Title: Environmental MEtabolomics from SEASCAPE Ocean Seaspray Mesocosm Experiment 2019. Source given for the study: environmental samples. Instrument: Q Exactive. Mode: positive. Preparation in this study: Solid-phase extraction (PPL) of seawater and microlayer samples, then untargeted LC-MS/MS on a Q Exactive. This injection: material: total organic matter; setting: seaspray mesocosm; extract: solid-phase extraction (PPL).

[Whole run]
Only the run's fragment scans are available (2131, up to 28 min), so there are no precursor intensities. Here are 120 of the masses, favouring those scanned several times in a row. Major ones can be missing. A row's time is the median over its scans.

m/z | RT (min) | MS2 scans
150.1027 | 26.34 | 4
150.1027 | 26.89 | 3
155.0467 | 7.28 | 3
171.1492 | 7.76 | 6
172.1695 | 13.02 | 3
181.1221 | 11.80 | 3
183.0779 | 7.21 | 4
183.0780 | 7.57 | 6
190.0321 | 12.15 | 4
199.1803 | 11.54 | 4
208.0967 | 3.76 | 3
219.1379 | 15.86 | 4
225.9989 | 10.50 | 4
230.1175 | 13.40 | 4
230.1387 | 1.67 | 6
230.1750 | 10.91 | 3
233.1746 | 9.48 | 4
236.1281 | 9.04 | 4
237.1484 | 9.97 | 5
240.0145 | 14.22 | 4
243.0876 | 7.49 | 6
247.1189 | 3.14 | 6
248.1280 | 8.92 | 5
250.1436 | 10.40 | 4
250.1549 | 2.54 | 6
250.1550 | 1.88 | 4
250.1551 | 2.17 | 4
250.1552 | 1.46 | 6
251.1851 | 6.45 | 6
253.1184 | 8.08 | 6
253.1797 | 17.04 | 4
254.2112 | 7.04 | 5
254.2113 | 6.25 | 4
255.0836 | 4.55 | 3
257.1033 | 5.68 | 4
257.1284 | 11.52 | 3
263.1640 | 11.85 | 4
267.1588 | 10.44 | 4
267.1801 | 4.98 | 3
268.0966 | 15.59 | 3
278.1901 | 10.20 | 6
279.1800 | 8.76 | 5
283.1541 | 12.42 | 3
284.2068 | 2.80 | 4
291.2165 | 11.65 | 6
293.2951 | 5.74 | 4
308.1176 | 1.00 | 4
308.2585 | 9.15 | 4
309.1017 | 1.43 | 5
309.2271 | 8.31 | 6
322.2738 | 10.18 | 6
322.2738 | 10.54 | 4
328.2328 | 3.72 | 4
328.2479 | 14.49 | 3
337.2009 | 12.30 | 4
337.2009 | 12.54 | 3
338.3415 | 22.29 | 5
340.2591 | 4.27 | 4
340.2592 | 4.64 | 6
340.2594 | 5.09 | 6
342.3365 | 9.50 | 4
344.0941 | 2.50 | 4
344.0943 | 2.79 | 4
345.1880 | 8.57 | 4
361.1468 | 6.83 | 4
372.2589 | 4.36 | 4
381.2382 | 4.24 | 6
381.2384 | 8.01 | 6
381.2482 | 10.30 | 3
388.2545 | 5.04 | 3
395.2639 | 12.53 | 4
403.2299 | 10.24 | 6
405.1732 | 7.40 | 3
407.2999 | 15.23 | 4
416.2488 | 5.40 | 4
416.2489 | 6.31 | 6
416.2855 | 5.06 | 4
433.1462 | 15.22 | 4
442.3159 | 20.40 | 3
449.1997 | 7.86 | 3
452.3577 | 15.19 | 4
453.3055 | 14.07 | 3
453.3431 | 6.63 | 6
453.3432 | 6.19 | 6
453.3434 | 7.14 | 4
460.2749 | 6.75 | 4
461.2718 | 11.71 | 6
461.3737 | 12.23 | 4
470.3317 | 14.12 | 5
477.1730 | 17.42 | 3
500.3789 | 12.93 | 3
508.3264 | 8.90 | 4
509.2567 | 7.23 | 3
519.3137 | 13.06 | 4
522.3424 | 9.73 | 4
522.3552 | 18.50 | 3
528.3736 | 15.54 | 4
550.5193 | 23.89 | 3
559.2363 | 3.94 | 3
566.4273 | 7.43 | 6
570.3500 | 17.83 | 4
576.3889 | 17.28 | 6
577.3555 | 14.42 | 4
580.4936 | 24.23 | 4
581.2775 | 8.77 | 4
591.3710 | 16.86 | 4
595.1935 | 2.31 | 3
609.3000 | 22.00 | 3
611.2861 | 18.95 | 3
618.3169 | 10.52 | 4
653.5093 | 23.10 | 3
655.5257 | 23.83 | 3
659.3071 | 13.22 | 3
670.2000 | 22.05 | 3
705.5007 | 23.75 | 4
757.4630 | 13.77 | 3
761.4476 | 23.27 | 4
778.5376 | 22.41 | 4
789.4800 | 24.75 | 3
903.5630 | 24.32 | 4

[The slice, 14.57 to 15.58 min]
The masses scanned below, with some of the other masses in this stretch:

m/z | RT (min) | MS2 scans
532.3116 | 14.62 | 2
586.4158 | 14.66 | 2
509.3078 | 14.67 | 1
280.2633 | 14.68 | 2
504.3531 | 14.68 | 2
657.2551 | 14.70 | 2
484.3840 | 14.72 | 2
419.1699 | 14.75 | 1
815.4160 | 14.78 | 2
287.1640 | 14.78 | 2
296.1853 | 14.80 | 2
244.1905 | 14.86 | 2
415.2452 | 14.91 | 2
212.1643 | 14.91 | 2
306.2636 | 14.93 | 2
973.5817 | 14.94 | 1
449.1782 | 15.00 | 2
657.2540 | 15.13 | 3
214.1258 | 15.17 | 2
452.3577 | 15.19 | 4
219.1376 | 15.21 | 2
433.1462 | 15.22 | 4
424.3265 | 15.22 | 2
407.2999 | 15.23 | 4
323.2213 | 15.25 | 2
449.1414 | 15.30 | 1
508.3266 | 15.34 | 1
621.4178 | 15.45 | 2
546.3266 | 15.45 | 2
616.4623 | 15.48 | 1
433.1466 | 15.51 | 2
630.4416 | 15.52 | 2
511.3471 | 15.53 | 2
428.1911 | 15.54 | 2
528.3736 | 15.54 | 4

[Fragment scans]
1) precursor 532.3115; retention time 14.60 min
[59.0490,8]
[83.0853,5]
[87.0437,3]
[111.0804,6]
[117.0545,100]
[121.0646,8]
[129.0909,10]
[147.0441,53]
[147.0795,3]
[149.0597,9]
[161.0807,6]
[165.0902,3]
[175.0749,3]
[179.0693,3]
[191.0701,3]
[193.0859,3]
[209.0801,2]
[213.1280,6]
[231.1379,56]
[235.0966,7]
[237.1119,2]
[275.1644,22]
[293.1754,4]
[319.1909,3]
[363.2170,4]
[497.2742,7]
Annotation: Ion C26H46NO10+, likely [M+NH4]+ of C26H42O10; structure open.
Assigned peaks:
  497.2742: C26H41O9+ loss of H2O + NH3
  293.1754: C17H25O4+
  275.1644: C17H23O3+
  235.0966: C13H15O4+
  231.1379: C15H19O2+
  213.1280: C15H17O+
  161.0807: C7H13O4+
  149.0597: C9H9O2+
  147.0441: C9H7O2+
  129.0909: C7H13O2+
  121.0646: C8H9O+
  117.0545: C5H9O3+
  111.0804: C7H11O+
  83.0853: C6H11+
  59.0490: C3H7O+

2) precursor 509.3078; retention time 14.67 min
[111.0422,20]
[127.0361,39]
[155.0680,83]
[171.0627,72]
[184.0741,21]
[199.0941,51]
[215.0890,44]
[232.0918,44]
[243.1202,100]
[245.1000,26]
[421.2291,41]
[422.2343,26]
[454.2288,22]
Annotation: Tentative composition C26H46NaO8+.
Assigned peaks:
  245.1000: C9H18NaO6+
  243.1202: C10H20NaO5+
  215.0890: C8H16NaO5+
  199.0941: C8H16NaO4+
  171.0627: C6H12NaO4+
  155.0680: C6H12NaO3+
  127.0361: C4H8NaO3+
  111.0422: C4H8NaO2+

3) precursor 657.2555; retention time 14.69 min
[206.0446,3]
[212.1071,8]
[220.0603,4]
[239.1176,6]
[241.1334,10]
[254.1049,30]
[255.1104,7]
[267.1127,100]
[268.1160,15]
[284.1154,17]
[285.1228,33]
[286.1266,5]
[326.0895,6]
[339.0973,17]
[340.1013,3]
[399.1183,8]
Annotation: Tentative composition C35H37N4O9+. Class: Tetrapyrroles and derivatives.
Assigned peaks:
  399.1183: C20H19N2O7+
  339.0973: C18H15N2O5+
  285.1228: C16H17N2O3+
  284.1154: C16H16N2O3+•
  267.1127: C16H15N2O2+
  254.1049: C15H14N2O2+•
  241.1334: C15H17N2O+
  239.1176: C15H15N2O+
  220.0603: C11H10NO4+
  212.1071: C14H14NO+

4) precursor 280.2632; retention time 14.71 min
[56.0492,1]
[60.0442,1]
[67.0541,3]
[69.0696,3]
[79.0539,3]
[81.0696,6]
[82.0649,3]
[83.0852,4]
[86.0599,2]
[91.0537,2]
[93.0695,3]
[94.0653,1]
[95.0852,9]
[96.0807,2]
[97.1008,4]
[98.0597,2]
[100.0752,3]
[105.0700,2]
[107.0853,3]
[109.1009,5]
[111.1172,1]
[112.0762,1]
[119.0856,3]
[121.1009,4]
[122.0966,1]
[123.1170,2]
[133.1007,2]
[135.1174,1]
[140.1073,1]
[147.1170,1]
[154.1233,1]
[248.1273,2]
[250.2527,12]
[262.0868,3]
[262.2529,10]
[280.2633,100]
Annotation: Tentatively the lipid SPB 18:2;O2 (C18H35NO2, [M+H-H2O]+).
Assigned peaks:
  280.2633: C18H34NO+ (precursor)
  262.2529: C18H32N+ loss of H2O
  250.2527: C17H32N+ loss of CH2O
  154.1233: C9H16NO+ loss of C9H18
  147.1170: C11H15+
  140.1073: C8H14NO+ loss of C10H20
  135.1174: C10H15+ loss of C8H19NO
  133.1007: C10H13+
  123.1170: C9H15+ loss of C9H19NO
  122.0966: C8H12N+ loss of C10H22O
  121.1009: C9H13+ loss of C9H21NO
  119.0856: C9H11+
  112.0762: C6H10NO+ loss of C12H24
  111.1172: C8H15+ loss of C10H19NO
  109.1009: C8H13+ loss of C10H21NO
  107.0853: C8H11+ loss of C10H23NO
  105.0700: C8H9+
  100.0752: C5H10NO+ loss of C13H24
  98.0597: C5H8NO+ loss of C13H26
  97.1008: C7H13+ loss of C11H21NO
  96.0807: C6H10N+ loss of C12H24O
  95.0852: C7H11+ loss of C11H23NO
  94.0653: C6H8N+ loss of C12H26O
  93.0695: C7H9+ loss of C11H25NO
  91.0537: C7H7+
  86.0599: C4H8NO+ loss of C14H26
  83.0852: C6H11+ loss of C12H23NO
  82.0649: C5H8N+ loss of C13H26O
  81.0696: C6H9+ loss of C12H25NO
  79.0539: C6H7+
  69.0696: C5H9+
  67.0541: C5H7+
  60.0442: C2H6NO+
  56.0492: C3H6N+

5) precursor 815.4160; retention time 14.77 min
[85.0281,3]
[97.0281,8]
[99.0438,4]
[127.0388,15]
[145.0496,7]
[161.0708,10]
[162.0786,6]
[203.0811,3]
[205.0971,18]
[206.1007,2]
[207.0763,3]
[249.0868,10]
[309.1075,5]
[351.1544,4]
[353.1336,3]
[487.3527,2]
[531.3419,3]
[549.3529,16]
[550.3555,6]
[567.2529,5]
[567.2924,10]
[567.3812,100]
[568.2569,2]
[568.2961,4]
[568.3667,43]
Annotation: By mass alone: 145.0496 C6H9O4+, 127.0388 C6H7O3+, 97.0281 C5H5O2+.

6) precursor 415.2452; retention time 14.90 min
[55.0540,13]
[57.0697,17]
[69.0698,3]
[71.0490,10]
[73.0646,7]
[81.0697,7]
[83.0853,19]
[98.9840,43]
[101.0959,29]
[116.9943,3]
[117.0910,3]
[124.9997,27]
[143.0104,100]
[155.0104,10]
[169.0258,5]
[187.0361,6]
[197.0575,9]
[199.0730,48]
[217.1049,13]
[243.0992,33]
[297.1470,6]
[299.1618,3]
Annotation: Ion C18H40O8P+, likely [M+H]+ of C18H39O8P; structure open. Class: Organic phosphoric acids and derivatives.
Assigned peaks:
  297.1470: C12H26O6P+ loss of C6H14O2
  243.0992: C8H20O6P+ loss of C10H20O2
  199.0730: C6H16O5P+
  197.0575: C6H14O5P+
  187.0361: C4H12O6P+
  169.0258: C4H10O5P+
  155.0104: C3H8O5P+
  143.0104: C2H8O5P+
  124.9997: C2H6O4P+
  101.0959: C6H13O+
  98.9840: H4O4P+
  83.0853: C6H11+
  81.0697: C6H9+
  73.0646: C4H9O+
  71.0490: C4H7O+
  57.0697: C4H9+
  55.0540: C4H7+

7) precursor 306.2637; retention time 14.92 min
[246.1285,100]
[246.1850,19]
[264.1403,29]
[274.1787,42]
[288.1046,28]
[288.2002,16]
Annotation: Tentative composition C16H36NO4+. A better scan would help confirm this.

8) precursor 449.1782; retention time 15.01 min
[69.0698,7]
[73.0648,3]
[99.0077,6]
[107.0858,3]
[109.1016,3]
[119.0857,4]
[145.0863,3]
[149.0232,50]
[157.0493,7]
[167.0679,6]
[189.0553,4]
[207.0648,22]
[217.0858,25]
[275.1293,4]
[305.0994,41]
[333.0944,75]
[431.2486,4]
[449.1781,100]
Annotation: Ion C21H30NaO9+, likely [M+Na]+ of C21H30O9; structure open. Class: Benzene and substituted derivatives. A better scan would help confirm this.
Assigned peaks:
  449.1781: C21H30NaO9+ (precursor)
  333.0944: C15H18NaO7+ loss of C6H12O2
  305.0994: C14H18NaO6+ loss of C7H12O3
  217.0858: C13H13O3+
  207.0648: C11H11O4+
  189.0553: C11H9O3+
  167.0679: C7H12NaO3+
  157.0493: C7H9O4+
  149.0232: C8H5O3+
  145.0863: C7H13O3+
  119.0857: C9H11+
  109.1016: C8H13+
  107.0858: C8H11+
  99.0077: C4H3O3+
  73.0648: C4H9O+
  69.0698: C5H9+

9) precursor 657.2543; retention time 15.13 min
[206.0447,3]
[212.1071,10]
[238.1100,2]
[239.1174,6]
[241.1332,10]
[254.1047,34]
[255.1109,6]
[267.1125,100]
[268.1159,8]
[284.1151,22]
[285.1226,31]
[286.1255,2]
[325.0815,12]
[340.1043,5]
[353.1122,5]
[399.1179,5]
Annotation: Tentative composition C35H37N4O9+. Class: Tetrapyrroles and derivatives.
Assigned peaks:
  399.1179: C20H19N2O7+
  353.1122: C19H17N2O5+
  325.0815: C17H13N2O5+
  285.1226: C16H17N2O3+
  284.1151: C16H16N2O3+•
  267.1125: C16H15N2O2+
  254.1047: C15H14N2O2+•
  241.1332: C15H17N2O+
  239.1174: C15H15N2O+
  212.1071: C14H14NO+

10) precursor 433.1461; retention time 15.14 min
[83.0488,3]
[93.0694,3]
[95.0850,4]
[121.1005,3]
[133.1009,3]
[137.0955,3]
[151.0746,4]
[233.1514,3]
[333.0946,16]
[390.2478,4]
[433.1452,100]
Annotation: Ion C20H26NaO9+, likely [M+Na]+ of C20H26O9; structure open. A better scan would help confirm this.
Assigned peaks:
  433.1452: C20H26NaO9+ (precursor)
  333.0946: C15H18NaO7+ loss of C5H8O2
  233.1514: C13H22NaO2+ loss of C7H4O7
  151.0746: C9H11O2+
  137.0955: C9H13O+
  133.1009: C10H13+
  121.1005: C9H13+
  95.0850: C7H11+
  93.0694: C7H9+
  83.0488: C5H7O+

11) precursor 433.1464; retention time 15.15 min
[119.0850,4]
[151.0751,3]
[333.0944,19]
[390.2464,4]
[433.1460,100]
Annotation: Ion C20H26NaO9+, likely [M+Na]+ of C20H26O9; structure open.
Assigned peaks:
  433.1460: C20H26NaO9+ (precursor)
  333.0944: C15H18NaO7+ loss of C5H8O2
  151.0751: C9H11O2+
  119.0850: C9H11+

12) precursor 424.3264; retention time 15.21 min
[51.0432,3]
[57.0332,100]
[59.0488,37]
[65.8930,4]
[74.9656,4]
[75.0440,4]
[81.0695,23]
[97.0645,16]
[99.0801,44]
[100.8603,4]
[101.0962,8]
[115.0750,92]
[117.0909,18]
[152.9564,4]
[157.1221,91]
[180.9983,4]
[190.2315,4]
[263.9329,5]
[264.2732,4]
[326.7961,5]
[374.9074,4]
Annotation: Tentatively C=CCOCC(C)OCC(C)OCC(C)OCC(C)OCC(C)OCC(C)O (C21H42O7, [M+NH4]+). Class: Organooxygen compounds.
Ranked candidates for C21H42O7 [M+NH4]+:
  C=CCOCC(C)OCC(C)OCC(C)OCC(C)OCC(C)OCC(C)O 0.62
  C=CCOC(C)COC(C)COC(C)COC(C)COC(C)COC(C)CO (in silico) 0.03
  something else 0.35
Assigned peaks:
  157.1221: C9H17O2+
  117.0909: C6H13O2+
  115.0750: C6H11O2+
  101.0962: C6H13O+
  99.0801: C6H11O+
  97.0645: C6H9O+
  81.0695: C6H9+
  59.0488: C3H7O+
  57.0332: C3H5O+

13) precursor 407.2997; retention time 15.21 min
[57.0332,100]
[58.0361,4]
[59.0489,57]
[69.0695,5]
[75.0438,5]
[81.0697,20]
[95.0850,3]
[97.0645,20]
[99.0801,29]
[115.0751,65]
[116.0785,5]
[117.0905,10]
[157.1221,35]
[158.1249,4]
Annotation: Elutes with scan 12, and together they fit one molecule, C21H42O7, as [M+NH4]+ there and [M+H]+ here. Tentatively C=CCOCC(C)OCC(C)OCC(C)OCC(C)OCC(C)OCC(C)O (C21H42O7, [M+H]+). Class: Organooxygen compounds.
Ranked candidates for C21H42O7 [M+H]+:
  C=CCOCC(C)OCC(C)OCC(C)OCC(C)OCC(C)OCC(C)O 0.55
  something else 0.45
Assigned peaks:
  157.1221: C9H17O2+
  117.0905: C6H13O2+
  115.0751: C6H11O2+
  99.0801: C6H11O+
  97.0645: C6H9O+
  81.0697: C6H9+
  75.0438: C3H7O2+
  69.0695: C5H9+
  59.0489: C3H7O+
  57.0332: C3H5O+

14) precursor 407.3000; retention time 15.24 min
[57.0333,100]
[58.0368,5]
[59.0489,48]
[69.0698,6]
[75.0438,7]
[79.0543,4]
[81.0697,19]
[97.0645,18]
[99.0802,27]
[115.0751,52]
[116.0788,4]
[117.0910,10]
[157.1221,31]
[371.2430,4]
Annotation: Comes out with scan 12, and the two masses fit one molecule, C21H42O7, as [M+NH4]+ there and [M+H]+ here. Tentatively C=CCOCC(C)OCC(C)OCC(C)OCC(C)OCC(C)OCC(C)O (C21H42O7, [M+H]+). Class: Organooxygen compounds.
Ranked candidates for C21H42O7 [M+H]+:
  C=CCOCC(C)OCC(C)OCC(C)OCC(C)OCC(C)OCC(C)O 0.55
  something else 0.45
Assigned peaks:
  157.1221: C9H17O2+
  117.0910: C6H13O2+
  115.0751: C6H11O2+
  99.0802: C6H11O+
  97.0645: C6H9O+
  81.0697: C6H9+
  79.0543: C6H7+
  75.0438: C3H7O2+
  69.0698: C5H9+
  59.0489: C3H7O+
  57.0333: C3H5O+

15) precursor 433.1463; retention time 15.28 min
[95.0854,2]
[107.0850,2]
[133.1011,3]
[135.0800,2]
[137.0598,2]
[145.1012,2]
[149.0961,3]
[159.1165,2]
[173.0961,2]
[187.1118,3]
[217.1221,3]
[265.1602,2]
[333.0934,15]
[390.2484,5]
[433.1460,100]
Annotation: Ion C20H26NaO9+, likely [M+Na]+ of C20H26O9; structure open.
Assigned peaks:
  433.1460: C20H26NaO9+ (precursor)
  333.0934: C15H18NaO7+ loss of C5H8O2
  217.1221: C14H17O2+
  187.1118: C13H15O+
  173.0961: C12H13O+
  159.1165: C12H15+
  149.0961: C10H13O+
  145.1012: C11H13+
  137.0598: C8H9O2+
  135.0800: C9H11O+
  133.1011: C10H13+
  107.0850: C8H11+
  95.0854: C7H11+

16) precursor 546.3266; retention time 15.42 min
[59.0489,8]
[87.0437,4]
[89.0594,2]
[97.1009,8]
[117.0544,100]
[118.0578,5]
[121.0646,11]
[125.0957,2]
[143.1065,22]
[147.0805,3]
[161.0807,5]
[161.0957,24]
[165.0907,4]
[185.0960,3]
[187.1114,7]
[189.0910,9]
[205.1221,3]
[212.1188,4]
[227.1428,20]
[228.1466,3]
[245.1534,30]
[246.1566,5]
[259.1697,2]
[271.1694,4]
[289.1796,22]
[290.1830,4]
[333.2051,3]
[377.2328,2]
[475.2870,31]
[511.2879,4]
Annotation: Ion C27H48NO10+, likely [M+NH4]+ of C27H44O10; structure open.
Assigned peaks:
  289.1796: C18H25O3+
  245.1534: C16H21O2+
  227.1428: C16H19O+
  189.0910: C12H13O2+
  187.1114: C13H15O+
  161.0957: C11H13O+
  161.0807: C7H13O4+
  143.1065: C8H15O2+
  121.0646: C8H9O+
  117.0544: C5H9O3+
  97.1009: C7H13+
  59.0489: C3H7O+

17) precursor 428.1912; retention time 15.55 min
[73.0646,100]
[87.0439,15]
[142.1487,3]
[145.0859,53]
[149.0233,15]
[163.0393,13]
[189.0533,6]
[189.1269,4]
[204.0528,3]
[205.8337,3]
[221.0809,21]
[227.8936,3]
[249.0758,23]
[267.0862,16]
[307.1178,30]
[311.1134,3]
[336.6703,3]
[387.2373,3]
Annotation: Ion C20H30NO9+, likely [M+NH4]+ of C20H26O9; structure open.
Assigned peaks:
  307.1178: C16H19O6+ loss of C4H11NO3
  267.0862: C13H15O6+ loss of C7H15NO3
  249.0758: C13H13O5+ loss of C7H17NO4
  221.0809: C12H13O4+
  163.0393: C9H7O3+
  149.0233: C8H5O3+
  145.0859: C7H13O3+
  87.0439: C4H7O2+
  73.0646: C4H9O+

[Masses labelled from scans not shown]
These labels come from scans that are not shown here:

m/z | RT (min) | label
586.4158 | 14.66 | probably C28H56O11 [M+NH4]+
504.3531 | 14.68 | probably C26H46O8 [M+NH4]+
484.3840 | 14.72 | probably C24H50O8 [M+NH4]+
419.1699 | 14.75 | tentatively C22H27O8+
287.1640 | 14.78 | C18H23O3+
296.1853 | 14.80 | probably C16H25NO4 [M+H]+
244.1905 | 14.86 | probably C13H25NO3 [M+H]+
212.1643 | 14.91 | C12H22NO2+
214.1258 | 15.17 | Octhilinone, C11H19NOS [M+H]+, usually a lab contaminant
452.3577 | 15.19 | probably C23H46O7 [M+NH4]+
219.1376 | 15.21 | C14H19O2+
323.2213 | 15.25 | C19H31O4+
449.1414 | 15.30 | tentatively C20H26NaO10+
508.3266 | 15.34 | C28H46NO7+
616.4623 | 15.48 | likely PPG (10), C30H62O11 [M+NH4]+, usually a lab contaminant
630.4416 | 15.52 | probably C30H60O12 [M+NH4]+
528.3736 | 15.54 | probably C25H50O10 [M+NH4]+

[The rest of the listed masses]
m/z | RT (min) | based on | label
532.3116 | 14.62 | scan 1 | probably C26H42O10 [M+NH4]+
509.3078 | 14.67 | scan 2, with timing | probably [M+Na]+ of the molecule that gives 504.3531 (C26H46O8)
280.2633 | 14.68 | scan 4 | tentatively SPB 18:2;O2, C18H35NO2 [M+H-H2O]+
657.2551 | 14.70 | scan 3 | tentatively C35H37N4O9+
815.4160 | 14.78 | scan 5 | unknown
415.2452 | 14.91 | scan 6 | probably C18H39O8P [M+H]+
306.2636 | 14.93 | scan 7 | tentatively C16H36NO4+
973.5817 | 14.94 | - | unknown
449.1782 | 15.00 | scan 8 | probably C21H30O9 [M+Na]+
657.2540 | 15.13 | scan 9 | tentatively C35H37N4O9+
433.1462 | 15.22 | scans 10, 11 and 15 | probably C20H26O9 [M+Na]+
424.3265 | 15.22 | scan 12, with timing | probably [M+NH4]+ of the molecule that gives 407.2999 (tentatively C=CCOCC(C)OCC(C)OCC(C)OCC(C)OCC(C)OCC(C)O), usually a lab contaminant
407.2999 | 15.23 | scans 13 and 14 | tentatively C=CCOCC(C)OCC(C)OCC(C)OCC(C)OCC(C)OCC(C)O, C21H42O7 [M+H]+, usually a lab contaminant
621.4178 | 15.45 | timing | probably [M+Na]+ of the molecule that gives 616.4623 (likely PPG (10)), usually a lab contaminant
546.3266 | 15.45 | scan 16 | probably C27H44O10 [M+NH4]+
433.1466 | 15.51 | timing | probably [M+Na]+ of the molecule that gives 428.1911 (C20H26O9)
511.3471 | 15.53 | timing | probably [M+H]+ of the molecule that gives 528.3736 (C25H50O10)
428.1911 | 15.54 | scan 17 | probably C20H26O9 [M+NH4]+

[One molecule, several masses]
- At 14.68 min, 2 masses probably come from one molecule, C26H46O8: 504.3531 [M+NH4]+ and 509.3078 [M+Na]+.
- At 15.23 min, 2 masses probably come from one molecule, tentatively C=CCOCC(C)OCC(C)OCC(C)OCC(C)OCC(C)OCC(C)O (C21H42O7), usually a lab contaminant: 407.2999 [M+H]+ and 424.3265 [M+NH4]+.
- At 15.48 min, 2 masses probably come from one molecule, likely PPG (10) (C30H62O11), usually a lab contaminant: 616.4623 [M+NH4]+ and 621.4178 [M+Na]+.
- At 15.54 min, 2 masses probably come from one molecule, C20H26O9: 428.1911 [M+NH4]+ and 433.1466 [M+Na]+.
- At 15.54 min, 2 masses probably come from one molecule, C25H50O10: 528.3736 [M+NH4]+ and 511.3471 [M+H]+.